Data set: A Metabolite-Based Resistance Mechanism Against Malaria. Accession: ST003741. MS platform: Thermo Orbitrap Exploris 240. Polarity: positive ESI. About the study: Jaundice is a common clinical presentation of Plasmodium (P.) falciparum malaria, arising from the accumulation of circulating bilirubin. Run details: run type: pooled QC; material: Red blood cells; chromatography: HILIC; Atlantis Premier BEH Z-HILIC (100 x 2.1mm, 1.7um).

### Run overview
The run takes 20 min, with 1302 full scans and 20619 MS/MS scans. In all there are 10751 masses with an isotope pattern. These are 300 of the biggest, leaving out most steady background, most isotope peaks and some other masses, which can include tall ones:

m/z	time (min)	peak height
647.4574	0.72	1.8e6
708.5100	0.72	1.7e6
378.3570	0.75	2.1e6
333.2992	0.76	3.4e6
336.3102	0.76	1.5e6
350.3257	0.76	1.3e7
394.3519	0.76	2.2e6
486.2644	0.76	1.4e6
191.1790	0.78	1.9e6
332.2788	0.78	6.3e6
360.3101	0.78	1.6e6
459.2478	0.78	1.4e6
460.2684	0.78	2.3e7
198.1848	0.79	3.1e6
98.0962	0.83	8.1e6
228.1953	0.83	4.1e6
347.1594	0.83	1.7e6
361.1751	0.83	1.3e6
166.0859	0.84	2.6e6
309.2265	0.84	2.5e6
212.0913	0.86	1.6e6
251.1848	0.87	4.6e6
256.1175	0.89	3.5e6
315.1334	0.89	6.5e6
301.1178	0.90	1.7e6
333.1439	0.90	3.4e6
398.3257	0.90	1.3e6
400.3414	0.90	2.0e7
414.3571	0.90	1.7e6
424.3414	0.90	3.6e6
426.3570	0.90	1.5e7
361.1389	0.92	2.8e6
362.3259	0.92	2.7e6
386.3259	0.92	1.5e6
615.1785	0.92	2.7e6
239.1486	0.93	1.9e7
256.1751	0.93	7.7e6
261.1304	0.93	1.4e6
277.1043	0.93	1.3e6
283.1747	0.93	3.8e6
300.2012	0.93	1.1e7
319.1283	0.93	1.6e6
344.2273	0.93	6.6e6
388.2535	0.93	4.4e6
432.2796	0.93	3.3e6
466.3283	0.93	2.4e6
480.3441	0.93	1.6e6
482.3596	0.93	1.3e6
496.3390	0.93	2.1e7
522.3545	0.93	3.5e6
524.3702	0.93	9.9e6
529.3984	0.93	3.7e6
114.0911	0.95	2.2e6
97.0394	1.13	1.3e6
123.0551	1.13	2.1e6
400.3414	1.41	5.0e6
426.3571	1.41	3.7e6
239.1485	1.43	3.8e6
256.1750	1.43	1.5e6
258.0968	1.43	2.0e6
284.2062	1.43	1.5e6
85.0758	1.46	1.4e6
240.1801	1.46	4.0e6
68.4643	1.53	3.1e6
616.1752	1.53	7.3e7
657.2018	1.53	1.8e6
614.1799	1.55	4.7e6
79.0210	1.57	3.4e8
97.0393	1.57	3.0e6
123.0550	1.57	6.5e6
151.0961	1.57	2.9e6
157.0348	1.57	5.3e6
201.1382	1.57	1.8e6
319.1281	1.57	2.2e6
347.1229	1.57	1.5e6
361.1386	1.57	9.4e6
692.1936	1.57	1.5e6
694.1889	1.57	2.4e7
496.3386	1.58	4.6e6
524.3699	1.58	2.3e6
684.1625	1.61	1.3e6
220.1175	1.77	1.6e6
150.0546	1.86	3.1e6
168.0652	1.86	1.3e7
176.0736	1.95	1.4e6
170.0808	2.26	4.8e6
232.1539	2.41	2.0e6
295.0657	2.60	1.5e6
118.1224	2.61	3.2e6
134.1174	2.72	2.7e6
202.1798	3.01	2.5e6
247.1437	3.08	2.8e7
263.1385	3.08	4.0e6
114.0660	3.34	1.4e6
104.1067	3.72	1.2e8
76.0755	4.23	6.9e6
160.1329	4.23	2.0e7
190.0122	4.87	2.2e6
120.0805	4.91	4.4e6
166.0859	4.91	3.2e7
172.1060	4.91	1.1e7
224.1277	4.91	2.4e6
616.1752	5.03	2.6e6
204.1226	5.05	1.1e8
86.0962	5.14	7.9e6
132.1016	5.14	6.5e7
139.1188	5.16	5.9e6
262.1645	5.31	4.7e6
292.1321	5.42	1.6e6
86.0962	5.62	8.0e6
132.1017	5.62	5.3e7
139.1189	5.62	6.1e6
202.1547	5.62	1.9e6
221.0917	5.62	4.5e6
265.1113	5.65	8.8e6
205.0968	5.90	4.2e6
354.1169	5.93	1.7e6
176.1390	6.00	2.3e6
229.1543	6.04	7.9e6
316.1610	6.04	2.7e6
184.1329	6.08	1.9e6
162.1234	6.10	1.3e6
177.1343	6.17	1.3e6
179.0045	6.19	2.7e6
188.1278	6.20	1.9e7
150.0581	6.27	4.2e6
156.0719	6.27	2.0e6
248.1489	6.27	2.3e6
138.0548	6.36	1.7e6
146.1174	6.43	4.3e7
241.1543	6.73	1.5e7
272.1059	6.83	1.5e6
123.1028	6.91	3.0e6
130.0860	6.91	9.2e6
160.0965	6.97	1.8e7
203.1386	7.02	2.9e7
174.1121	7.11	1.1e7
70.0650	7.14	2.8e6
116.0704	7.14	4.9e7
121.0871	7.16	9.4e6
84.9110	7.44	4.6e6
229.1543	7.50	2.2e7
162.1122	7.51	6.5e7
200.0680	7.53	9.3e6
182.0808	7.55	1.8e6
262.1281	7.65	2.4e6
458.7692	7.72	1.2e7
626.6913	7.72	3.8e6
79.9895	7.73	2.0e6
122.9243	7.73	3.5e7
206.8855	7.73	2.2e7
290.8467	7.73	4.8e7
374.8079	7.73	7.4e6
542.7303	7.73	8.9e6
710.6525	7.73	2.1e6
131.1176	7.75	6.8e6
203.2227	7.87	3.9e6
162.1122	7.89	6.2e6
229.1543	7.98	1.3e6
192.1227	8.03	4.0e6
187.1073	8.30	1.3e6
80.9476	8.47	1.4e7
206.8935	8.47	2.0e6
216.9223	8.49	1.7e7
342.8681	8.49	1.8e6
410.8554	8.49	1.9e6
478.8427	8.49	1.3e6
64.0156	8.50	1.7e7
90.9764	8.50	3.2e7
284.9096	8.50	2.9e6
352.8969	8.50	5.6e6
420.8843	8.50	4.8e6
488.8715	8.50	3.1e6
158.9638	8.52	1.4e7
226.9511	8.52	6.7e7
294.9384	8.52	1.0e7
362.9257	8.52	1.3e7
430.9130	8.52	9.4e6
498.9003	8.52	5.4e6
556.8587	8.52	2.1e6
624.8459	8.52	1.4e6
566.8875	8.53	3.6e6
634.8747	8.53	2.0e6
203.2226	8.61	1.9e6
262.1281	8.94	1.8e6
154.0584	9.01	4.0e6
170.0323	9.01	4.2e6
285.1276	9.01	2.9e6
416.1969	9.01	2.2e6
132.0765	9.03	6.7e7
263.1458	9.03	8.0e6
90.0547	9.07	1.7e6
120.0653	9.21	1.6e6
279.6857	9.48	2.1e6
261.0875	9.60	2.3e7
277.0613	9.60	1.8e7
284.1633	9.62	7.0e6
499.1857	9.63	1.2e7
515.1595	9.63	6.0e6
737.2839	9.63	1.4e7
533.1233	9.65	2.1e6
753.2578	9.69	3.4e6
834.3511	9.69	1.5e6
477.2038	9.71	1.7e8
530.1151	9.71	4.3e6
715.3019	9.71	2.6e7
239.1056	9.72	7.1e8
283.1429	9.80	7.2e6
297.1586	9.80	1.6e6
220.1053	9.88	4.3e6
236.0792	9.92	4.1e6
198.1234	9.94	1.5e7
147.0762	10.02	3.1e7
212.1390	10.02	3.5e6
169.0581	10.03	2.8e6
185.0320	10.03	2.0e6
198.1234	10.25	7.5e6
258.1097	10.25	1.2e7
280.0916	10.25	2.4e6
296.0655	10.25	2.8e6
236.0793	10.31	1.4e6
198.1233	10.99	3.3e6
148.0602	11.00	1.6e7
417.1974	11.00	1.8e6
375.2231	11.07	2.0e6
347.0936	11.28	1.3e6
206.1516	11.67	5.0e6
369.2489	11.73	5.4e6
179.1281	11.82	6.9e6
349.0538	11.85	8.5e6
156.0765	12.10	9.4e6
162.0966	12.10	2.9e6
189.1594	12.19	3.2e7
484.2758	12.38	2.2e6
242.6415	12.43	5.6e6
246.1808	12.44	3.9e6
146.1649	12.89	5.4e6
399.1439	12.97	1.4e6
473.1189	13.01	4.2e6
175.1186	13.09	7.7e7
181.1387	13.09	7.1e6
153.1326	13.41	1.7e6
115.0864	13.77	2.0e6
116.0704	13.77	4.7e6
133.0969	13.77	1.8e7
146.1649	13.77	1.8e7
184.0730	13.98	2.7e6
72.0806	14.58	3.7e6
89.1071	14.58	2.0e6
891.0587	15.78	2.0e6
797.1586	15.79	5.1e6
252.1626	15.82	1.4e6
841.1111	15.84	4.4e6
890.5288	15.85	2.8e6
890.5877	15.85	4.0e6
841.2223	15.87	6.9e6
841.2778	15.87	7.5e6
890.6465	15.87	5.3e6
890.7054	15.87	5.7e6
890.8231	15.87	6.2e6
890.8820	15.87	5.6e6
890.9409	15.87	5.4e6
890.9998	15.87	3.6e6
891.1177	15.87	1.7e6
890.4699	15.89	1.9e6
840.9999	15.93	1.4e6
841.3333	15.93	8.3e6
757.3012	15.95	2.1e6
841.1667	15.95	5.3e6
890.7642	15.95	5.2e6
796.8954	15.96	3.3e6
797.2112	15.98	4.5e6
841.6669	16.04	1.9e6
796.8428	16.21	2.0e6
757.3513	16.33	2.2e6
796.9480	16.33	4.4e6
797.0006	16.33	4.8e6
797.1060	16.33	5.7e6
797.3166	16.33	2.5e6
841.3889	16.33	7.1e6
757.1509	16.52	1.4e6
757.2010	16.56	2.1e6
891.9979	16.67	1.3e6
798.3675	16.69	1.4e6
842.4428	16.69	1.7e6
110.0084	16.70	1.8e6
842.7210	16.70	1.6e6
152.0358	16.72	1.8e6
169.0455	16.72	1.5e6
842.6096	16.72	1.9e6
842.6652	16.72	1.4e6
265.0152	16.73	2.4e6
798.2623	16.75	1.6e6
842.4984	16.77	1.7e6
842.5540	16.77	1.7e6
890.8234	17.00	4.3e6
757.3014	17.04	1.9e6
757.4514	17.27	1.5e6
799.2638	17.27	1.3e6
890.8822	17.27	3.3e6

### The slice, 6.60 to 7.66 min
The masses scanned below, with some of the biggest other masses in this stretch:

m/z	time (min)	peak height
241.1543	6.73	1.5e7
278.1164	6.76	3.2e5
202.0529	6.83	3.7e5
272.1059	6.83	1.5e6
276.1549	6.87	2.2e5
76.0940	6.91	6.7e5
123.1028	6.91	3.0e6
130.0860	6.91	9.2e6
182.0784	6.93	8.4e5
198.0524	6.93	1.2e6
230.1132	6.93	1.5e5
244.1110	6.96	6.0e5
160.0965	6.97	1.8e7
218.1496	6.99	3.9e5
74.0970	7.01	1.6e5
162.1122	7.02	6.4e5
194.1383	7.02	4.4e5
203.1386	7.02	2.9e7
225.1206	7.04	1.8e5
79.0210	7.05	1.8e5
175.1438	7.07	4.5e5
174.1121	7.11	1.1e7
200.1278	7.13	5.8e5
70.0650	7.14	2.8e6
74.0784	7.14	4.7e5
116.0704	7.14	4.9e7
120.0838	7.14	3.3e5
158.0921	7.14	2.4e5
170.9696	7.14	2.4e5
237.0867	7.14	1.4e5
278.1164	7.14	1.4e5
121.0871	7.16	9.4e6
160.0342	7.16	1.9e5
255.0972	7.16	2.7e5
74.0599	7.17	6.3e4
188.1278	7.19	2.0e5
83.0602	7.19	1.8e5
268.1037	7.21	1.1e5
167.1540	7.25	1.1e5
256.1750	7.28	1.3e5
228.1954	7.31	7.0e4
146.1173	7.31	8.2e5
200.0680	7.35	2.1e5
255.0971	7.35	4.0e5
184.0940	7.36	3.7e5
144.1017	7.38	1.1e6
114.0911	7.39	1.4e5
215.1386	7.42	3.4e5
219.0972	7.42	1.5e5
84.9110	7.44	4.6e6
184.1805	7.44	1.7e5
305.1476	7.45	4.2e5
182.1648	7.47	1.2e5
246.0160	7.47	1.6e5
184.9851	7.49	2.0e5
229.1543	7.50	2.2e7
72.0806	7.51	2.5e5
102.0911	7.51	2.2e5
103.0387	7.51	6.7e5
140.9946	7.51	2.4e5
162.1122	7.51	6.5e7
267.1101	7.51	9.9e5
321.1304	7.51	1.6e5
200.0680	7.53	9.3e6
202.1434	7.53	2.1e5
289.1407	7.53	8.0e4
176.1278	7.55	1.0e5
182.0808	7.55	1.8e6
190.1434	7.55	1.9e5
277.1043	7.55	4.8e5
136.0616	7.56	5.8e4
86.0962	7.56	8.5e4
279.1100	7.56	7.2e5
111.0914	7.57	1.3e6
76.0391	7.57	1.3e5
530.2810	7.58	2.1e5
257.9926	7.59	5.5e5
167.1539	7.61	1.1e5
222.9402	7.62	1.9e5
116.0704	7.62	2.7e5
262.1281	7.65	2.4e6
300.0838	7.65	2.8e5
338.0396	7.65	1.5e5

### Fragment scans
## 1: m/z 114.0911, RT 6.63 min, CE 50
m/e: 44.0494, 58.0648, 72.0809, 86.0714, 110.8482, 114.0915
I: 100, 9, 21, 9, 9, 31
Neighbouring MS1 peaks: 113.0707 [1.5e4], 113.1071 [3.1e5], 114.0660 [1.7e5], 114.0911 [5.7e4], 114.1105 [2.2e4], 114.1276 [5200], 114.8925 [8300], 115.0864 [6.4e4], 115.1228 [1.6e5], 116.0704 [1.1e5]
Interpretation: The ion is C6H12NO+.
Peaks:
- m/z 44.0494 C2H6N+ (C4H6O lost)
- m/z 58.0648 C3H8N+ (C3H4O lost)
- m/z 72.0809 C4H10N+ (C2H2O lost)
- m/z 114.0915 C6H12NO+ (precursor)

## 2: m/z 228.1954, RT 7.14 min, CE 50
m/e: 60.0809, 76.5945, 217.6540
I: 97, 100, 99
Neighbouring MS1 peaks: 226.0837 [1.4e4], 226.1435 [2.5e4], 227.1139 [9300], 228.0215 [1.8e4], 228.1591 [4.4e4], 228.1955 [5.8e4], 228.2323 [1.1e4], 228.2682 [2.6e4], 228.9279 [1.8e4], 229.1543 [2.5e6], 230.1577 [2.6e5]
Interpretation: The ion is C13H26NO2+. This scan alone may not settle the call. The spectrum may be mixed.

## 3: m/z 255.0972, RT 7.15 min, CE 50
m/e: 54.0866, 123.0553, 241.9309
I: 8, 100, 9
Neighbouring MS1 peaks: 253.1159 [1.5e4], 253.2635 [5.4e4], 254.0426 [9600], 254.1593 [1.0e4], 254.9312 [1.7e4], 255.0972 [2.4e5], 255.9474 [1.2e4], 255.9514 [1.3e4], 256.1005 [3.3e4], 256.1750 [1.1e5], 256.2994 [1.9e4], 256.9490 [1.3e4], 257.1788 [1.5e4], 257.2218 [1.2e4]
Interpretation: The ion is C11H15N2O5+. This scan alone may not settle the call.
Peaks:
- m/z 123.0553 C6H7N2O+

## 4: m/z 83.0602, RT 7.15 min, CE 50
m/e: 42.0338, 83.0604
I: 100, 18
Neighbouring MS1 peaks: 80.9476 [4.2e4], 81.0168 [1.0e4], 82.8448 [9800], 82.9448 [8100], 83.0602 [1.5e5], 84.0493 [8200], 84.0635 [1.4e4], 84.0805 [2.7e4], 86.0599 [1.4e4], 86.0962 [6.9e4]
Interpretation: The ion is C4H7N2+. This scan alone may not settle the call.
Peaks:
- m/z 42.0338 C2H4N+ (C2H3N lost)
- m/z 83.0604 C4H7N2+ (precursor)

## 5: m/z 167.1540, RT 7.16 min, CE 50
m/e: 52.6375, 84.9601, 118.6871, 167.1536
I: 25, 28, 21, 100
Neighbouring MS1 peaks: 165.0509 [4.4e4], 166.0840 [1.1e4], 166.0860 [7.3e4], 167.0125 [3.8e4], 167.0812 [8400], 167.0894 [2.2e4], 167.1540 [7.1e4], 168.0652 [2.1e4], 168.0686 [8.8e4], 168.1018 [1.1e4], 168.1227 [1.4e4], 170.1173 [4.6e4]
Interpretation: The ion is C10H19N2+. Another ion of the same compound would help confirm this.

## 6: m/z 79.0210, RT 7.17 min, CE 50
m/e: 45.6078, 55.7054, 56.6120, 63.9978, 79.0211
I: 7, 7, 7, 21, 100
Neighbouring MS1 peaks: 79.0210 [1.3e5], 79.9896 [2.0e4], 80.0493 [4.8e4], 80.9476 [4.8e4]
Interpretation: [M+H]+ of C2H6OS, probably Dimethyl sulfoxide, C[S+](C)[O-]. Class: Sulfoxides. This scan alone may not settle the call.
Candidates for C2H6OS [M+H]+, with the chance of each:
- Dimethyl sulfoxide, C[S+](C)[O-], p=83%
- 2-Mercaptoethanol, OCCS, p=3%
- something else, p=14%

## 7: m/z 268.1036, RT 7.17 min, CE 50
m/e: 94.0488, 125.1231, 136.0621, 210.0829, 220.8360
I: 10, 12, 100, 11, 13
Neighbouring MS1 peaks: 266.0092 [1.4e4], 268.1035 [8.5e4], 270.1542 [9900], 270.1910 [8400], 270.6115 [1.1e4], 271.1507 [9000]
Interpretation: Ion formula probably C10H14N5O4+.
Candidates for C10H13N5O4 [M+H]+, with the chance of each:
- 2-(hydroxymethyl)-5-(2-imino-1H-purin-9-yl)oxolane-3,4-diol, N=c1nc2c(c[nH]1)ncn2C1OC(CO)C(O)C1O, p=24%
- Adenosine, Nc1ncnc2c1ncn2C1OC(CO)C(O)C1O, p=5%
- 2-(6-aminopurin-9-yl)oxane-3,4,5-triol, Nc1ncnc2c1ncn2C1OCC(O)C(O)C1O, p=4%
- something else, p=67%
Peaks:
- m/z 94.0488 C2H8NO3+
- m/z 136.0621 C5H6N5+

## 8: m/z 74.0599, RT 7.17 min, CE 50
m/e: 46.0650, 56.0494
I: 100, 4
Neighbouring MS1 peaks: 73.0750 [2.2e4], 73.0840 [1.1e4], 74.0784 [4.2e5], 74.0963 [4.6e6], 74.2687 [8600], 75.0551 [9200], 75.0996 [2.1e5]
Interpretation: [M+H]+ of C3H7NO; best candidate, uncertain: Dimethylformamide, CN(C)C=O. The spectrum may be mixed.
Candidates for C3H7NO [M+H]+, with the chance of each:
- Dimethylformamide, CN(C)C=O, p=53%
- N-Methylacetamide, CNC(C)=O, p=13%
- Aminoacetone, CC(=O)CN, p=4%
- Propanamide, CCC(N)=O, p=3%
- something else, p=27%
Peaks:
- m/z 46.0650 C2H8N+ (CO lost)
- m/z 56.0494 C3H6N+ (H2O lost)

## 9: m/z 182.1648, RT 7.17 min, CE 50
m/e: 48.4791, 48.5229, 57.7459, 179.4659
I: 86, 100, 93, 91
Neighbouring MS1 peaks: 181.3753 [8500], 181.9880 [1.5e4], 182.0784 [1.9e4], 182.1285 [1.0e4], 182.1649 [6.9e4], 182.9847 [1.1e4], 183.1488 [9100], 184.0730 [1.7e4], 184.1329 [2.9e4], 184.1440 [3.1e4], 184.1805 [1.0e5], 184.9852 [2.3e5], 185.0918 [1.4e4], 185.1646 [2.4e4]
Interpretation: Ion formula probably C10H20N3+. This scan alone may not settle the call. Much of the strong signal is not assigned to this ion.

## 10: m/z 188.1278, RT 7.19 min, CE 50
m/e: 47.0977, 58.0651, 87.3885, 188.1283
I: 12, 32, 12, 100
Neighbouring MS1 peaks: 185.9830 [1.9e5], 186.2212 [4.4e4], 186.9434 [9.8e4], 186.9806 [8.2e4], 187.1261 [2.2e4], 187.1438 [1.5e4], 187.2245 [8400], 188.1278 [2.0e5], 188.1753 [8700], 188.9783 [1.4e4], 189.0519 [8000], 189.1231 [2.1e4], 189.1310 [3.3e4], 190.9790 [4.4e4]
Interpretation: Likely formula C9H17NO3 ([M+H]+, ion C9H18NO3+). This scan alone may not settle the call.
Peaks:
- m/z 58.0651 C3H8N+
- m/z 188.1283 C9H18NO3+ (precursor)

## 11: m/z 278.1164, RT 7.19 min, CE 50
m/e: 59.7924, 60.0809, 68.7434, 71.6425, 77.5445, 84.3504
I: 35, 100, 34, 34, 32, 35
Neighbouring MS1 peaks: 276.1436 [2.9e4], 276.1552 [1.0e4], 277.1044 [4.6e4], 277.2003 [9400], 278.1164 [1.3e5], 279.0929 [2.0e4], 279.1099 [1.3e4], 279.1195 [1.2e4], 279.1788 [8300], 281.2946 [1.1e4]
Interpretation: The ion is C10H20N3O4S+. This scan alone may not settle the call. Much of the strong signal is not assigned to this ion.

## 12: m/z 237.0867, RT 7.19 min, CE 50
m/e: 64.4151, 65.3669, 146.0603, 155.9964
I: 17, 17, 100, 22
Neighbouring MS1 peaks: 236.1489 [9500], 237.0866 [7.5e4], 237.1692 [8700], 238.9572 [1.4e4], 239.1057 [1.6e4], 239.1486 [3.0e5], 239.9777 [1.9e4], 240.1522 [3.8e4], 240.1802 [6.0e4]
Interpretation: The ion is C11H13N2O4+. This scan alone may not settle the call.
Candidates for C11H12N2O4 [M+H]+, with the chance of each:
- Formylkynurenine, NC(CC(=O)c1ccccc1NC=O)C(=O)O, p=22%
- something else, p=78%
Peaks:
- m/z 146.0603 C9H8NO+ (C2H5NO3 lost)

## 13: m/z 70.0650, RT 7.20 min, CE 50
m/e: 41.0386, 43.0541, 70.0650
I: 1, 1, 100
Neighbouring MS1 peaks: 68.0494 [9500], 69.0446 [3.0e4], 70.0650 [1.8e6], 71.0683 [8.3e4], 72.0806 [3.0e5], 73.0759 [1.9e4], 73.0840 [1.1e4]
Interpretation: The ion is C4H8N+.
Peaks:
- m/z 41.0386 C3H5+ (CH3N lost)
- m/z 43.0541 C3H7+ (HCN lost)
- m/z 70.0650 C4H8N+ (precursor)

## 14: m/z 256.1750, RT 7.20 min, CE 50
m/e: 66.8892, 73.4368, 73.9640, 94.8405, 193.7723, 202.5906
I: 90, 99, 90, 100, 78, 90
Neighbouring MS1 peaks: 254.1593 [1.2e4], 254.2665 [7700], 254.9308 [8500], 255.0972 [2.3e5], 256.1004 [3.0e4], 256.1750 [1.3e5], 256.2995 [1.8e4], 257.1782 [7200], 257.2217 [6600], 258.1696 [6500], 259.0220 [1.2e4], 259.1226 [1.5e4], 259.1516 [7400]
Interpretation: Ion formula probably C10H26NO6+. Another ion of the same compound would help confirm this. Much of the strong signal is not assigned to this ion.

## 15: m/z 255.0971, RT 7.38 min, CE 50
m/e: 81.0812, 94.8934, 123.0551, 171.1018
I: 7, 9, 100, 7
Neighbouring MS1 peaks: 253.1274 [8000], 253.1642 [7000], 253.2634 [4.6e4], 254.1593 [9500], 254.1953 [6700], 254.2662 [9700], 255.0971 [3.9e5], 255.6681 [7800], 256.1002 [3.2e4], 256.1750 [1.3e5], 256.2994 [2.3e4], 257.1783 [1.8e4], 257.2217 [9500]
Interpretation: The ion is C11H15N2O5+.
Peaks:
- m/z 123.0551 C6H7N2O+
- m/z 171.1018 C9H15O3+ (C2N2O2 lost)

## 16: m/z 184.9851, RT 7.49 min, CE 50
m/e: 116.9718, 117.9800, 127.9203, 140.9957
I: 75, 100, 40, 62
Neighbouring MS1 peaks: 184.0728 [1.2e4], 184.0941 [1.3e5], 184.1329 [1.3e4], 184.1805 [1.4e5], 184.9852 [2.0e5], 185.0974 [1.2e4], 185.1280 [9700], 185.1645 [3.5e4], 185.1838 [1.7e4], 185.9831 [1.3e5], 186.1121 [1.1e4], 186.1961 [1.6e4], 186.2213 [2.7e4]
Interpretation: Likely inorganic or metal-containing ion.

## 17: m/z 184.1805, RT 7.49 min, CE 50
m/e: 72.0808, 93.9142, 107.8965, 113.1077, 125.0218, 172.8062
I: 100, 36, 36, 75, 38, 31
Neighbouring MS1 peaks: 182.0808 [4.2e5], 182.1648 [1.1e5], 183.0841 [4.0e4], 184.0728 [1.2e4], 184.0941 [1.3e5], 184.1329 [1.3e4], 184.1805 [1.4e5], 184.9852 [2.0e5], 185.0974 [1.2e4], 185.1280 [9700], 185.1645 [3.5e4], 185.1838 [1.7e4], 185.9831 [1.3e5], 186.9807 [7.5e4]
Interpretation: Ion formula probably C10H22N3+. The spectrum may be mixed.
Peaks:
- m/z 72.0808 C4H10N+
- m/z 113.1077 C6H13N2+ (C4H9N lost)

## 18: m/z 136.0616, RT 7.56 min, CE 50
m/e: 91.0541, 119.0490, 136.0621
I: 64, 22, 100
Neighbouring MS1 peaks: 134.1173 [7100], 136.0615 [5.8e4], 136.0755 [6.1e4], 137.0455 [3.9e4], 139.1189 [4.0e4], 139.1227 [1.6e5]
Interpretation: The ion is C5H6N5+. The spectrum may be mixed.

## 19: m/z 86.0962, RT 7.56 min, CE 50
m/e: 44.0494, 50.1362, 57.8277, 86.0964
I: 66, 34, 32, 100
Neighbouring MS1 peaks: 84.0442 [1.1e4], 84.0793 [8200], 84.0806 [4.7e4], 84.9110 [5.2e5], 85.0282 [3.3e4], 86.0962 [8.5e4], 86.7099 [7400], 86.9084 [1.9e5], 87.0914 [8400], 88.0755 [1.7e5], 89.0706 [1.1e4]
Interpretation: Likely formula C5H11N ([M+H]+, ion C5H12N+). This scan alone may not settle the call.
Candidates, with the chance of each:
- Piperidine, C1CCNCC1 as [M+H]+, p=28%
- 4-aminopentan-2-ol, CC(N)CC(C)O as [M+H-H2O]+, p=5%
- 3-methylbutan-1-imine, CC(C)CC=N as [M+H]+, p=3%
- something else, p=64%
Peaks:
- m/z 44.0494 C2H6N+ (C3H6 lost)
- m/z 86.0964 C5H12N+ (precursor)

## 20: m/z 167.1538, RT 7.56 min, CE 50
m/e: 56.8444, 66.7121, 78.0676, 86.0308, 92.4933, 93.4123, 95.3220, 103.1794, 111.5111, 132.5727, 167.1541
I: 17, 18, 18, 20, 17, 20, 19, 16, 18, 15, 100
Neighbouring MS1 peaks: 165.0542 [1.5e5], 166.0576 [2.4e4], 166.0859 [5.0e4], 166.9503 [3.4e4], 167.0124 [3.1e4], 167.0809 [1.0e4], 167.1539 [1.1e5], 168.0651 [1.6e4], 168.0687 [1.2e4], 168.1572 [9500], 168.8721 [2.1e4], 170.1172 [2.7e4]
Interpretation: Ion formula probably C10H19N2+. Another ion of the same compound would help confirm this. Much of the strong signal is not assigned to this ion.

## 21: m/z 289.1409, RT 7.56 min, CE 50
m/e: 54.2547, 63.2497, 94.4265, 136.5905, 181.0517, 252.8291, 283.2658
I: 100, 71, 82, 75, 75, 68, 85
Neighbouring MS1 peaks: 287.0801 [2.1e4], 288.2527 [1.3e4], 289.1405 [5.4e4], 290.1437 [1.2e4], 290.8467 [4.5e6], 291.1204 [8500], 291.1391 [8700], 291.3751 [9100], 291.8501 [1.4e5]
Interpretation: Ion formula probably C12H26KO5+. Another ion of the same compound would help confirm this. Much of the strong signal is not assigned to this ion.

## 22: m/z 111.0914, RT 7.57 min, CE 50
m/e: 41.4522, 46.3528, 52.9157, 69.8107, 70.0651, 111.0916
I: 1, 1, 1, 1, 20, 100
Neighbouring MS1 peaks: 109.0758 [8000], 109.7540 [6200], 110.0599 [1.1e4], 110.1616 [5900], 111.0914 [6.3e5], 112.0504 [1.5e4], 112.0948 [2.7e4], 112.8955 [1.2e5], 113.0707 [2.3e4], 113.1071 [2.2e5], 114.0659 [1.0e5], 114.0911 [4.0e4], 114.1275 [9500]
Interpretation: The ion is C6H11N2+. This scan alone may not settle the call.
Peaks:
- m/z 70.0651 C4H8N+ (C2H3N lost)
- m/z 111.0916 C6H11N2+ (precursor)

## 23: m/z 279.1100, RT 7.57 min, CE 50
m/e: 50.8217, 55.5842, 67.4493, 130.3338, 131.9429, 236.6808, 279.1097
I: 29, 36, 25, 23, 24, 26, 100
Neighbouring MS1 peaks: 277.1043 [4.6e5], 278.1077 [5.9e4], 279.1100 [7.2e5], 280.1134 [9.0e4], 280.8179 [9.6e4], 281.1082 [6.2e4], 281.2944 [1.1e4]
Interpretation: The ion is C12H20KN2O3+. Another ion of the same compound would help confirm this. Much of the strong signal is not assigned to this ion.

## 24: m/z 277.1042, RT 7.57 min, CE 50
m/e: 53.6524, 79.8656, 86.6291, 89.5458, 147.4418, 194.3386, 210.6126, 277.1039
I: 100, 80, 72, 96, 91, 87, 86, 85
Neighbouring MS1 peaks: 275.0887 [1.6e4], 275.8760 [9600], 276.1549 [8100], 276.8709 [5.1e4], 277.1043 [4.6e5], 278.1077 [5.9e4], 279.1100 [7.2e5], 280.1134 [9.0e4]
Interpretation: The ion is C10H22KO6+. Another ion of the same compound would help confirm this. Much of the strong signal is not assigned to this ion.

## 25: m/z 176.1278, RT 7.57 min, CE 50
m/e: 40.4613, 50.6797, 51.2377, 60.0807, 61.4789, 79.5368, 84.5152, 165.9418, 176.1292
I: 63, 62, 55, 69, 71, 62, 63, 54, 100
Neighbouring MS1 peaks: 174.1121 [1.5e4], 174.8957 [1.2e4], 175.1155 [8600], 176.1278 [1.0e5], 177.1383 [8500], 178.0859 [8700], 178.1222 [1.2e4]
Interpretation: The ion is C8H18NO3+. This scan alone may not settle the call. Much of the strong signal is not assigned to this ion.

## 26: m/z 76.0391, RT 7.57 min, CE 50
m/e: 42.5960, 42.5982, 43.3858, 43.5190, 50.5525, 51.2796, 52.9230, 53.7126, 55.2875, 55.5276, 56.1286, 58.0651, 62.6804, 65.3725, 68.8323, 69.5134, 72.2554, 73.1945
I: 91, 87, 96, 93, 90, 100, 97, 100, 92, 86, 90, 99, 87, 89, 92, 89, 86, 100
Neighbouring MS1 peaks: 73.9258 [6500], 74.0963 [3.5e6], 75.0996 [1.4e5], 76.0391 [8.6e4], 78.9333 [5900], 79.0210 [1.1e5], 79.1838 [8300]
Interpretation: Ion formula probably C2H6NO2+. Much of the strong signal is not assigned to this ion.

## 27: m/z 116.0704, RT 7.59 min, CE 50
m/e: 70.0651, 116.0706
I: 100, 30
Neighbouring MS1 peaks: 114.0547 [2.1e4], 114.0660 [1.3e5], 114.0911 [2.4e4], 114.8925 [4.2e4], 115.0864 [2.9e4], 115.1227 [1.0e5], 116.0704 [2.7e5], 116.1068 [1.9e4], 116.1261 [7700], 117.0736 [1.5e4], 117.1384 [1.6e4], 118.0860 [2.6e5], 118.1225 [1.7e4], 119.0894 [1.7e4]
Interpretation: [M+H]+ of C5H9NO2: Proline, O=C(O)C1CCCN1. Class: Carboxylic acids and derivatives.
Candidates for C5H9NO2 [M+H]+, with the chance of each:
- Proline, O=C(O)C1CCCN1, p=96%
- something else, p=4%
Peaks:
- m/z 70.0651 C4H8N+ pyrrolinium (proline/pyrrolidine immonium)
- m/z 116.0706 C5H10NO2+ (precursor)

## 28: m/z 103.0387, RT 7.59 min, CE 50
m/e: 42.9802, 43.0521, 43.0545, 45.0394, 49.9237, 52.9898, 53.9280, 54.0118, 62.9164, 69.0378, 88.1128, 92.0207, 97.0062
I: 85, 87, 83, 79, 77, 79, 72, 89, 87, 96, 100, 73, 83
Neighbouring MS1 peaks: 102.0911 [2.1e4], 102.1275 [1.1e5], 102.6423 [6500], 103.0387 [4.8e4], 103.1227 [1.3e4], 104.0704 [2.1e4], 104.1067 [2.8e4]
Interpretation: The ion is C4H7O3+. Possibly formed in the source. Much of the strong signal is not assigned to this ion.

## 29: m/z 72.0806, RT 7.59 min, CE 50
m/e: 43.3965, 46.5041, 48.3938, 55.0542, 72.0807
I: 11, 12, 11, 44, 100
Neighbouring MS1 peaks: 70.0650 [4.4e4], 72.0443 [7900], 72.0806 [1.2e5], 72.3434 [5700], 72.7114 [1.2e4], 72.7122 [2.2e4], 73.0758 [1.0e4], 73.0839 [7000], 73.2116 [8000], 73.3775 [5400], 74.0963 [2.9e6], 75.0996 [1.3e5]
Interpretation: The ion is C4H10N+. This scan alone may not settle the call.
Peaks:
- m/z 55.0542 C4H7+ (NH3 lost)
- m/z 72.0807 C4H10N+ (precursor)

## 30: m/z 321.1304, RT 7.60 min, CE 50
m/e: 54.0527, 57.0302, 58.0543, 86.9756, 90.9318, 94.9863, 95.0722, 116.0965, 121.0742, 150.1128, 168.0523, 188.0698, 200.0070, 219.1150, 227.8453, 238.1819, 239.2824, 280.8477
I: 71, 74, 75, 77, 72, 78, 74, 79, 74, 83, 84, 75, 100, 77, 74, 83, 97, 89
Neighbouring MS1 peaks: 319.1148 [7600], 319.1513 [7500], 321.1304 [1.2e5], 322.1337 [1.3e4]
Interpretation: Ion formula probably C12H26KO7+. Another ion of the same compound would help confirm this. Much of the strong signal is not assigned to this ion.

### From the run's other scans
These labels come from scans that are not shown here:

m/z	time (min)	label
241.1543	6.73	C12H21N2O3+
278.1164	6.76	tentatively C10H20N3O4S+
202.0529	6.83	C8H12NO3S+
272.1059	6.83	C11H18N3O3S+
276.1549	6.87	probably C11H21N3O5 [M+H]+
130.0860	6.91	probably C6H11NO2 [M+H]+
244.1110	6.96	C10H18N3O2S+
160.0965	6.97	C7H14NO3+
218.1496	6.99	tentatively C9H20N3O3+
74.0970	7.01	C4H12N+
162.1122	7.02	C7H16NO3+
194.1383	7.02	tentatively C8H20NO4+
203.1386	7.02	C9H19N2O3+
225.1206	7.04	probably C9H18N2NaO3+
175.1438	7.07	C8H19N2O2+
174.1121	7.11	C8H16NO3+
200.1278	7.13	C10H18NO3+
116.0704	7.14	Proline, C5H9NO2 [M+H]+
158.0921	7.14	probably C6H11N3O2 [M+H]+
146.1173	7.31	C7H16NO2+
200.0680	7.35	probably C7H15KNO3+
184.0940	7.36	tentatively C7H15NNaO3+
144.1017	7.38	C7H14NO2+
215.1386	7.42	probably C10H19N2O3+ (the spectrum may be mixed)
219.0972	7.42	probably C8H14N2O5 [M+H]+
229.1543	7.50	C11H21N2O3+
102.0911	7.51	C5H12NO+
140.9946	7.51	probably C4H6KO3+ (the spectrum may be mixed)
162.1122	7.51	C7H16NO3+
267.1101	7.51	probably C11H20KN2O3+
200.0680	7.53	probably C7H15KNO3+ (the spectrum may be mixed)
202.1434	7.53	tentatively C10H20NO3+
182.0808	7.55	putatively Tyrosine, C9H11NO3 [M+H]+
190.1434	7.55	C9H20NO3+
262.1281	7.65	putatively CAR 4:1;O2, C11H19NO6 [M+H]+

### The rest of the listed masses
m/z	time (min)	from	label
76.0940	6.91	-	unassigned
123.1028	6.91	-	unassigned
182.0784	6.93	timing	probably [M+Na]+ of the molecule that gives 160.0965 (C7H13NO3)
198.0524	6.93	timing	probably [M+K]+ of the molecule that gives 160.0965 (C7H13NO3)
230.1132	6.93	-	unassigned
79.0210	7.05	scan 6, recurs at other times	likely Dimethyl sulfoxide, C2H6OS [M+H]+, usually a lab contaminant (perhaps background, or a peak's tail)
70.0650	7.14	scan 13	C4H8N+
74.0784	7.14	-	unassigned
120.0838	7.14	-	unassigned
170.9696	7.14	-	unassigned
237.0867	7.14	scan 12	probably C11H13N2O4+
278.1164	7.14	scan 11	probably C10H20N3O4S+ (the spectrum may be mixed)
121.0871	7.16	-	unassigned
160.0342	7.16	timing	probably [M+2Na-H]+ of the molecule that gives 116.0704 (Proline)
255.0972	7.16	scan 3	probably C11H15N2O5+
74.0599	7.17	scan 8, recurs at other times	tentatively Dimethylformamide, C3H7NO [M+H]+ (the spectrum may be mixed), usually a lab contaminant (perhaps background, or a peak's tail)
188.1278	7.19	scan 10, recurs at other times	probably C9H17NO3 [M+H]+ (perhaps background, or a peak's tail)
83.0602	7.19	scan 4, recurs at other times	probably C4H7N2+ (perhaps background, or a peak's tail)
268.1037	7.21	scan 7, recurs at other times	tentatively C10H14N5O4+ (perhaps background, or a peak's tail)
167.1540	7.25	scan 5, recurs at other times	probably C10H19N2+ (perhaps background, or a peak's tail)
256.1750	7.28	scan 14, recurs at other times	tentatively C10H26NO6+ (the spectrum may be mixed) (perhaps background, or a peak's tail)
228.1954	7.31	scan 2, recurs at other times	probably C13H26NO2+ (the spectrum may be mixed) (perhaps background, or a peak's tail)
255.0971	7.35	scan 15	C11H15N2O5+
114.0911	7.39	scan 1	C6H12NO+
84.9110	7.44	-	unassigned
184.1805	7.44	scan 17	tentatively C10H22N3+ (the spectrum may be mixed)
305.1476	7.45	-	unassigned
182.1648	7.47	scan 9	tentatively C10H20N3+ (the spectrum may be mixed)
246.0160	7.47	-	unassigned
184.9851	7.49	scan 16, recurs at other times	probably an inorganic or metal-containing ion (perhaps background, or a peak's tail)
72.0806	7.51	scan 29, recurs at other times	probably C4H10N+ (perhaps background, or a peak's tail)
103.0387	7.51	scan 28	probably C4H7O3+ (the spectrum may be mixed)
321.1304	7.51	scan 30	tentatively C12H26KO7+ (the spectrum may be mixed)
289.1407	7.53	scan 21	tentatively C12H26KO5+ (the spectrum may be mixed)
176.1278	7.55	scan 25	probably C8H18NO3+ (the spectrum may be mixed)
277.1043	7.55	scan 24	probably C10H22KO6+ (the spectrum may be mixed)
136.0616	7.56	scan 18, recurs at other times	probably C5H6N5+ (the spectrum may be mixed) (perhaps background, or a peak's tail)
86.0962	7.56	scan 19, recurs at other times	probably C5H11N [M+H]+ (perhaps background, or a peak's tail)
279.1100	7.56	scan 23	probably C12H20KN2O3+ (the spectrum may be mixed)
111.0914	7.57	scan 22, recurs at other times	probably C6H11N2+ (perhaps background, or a peak's tail)
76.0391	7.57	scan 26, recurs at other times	tentatively C2H6NO2+ (the spectrum may be mixed) (perhaps background, or a peak's tail)
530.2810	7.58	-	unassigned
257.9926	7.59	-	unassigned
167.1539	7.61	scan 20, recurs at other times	tentatively C10H19N2+ (the spectrum may be mixed) (perhaps background, or a peak's tail)
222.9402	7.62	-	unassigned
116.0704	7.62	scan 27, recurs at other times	Proline, C5H9NO2 [M+H]+ (perhaps background, or a peak's tail)
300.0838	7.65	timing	probably [M+K]+ of the molecule that gives 262.1281 (putatively CAR 4:1;O2)
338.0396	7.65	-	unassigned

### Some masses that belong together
- At 6.97 min, 3 masses probably come from one molecule, C7H13NO3: 160.0965 [M+H]+, 182.0784 [M+Na]+ and 198.0524 [M+K]+.
- At 7.14 min, 2 masses probably come from one molecule, Proline (C5H9NO2): 116.0704 [M+H]+ and 160.0342 [M+2Na-H]+.
- At 7.65 min, 2 masses probably come from one molecule, putatively CAR 4:1;O2 (C11H19NO6): 262.1281 [M+H]+ and 300.0838 [M+K]+.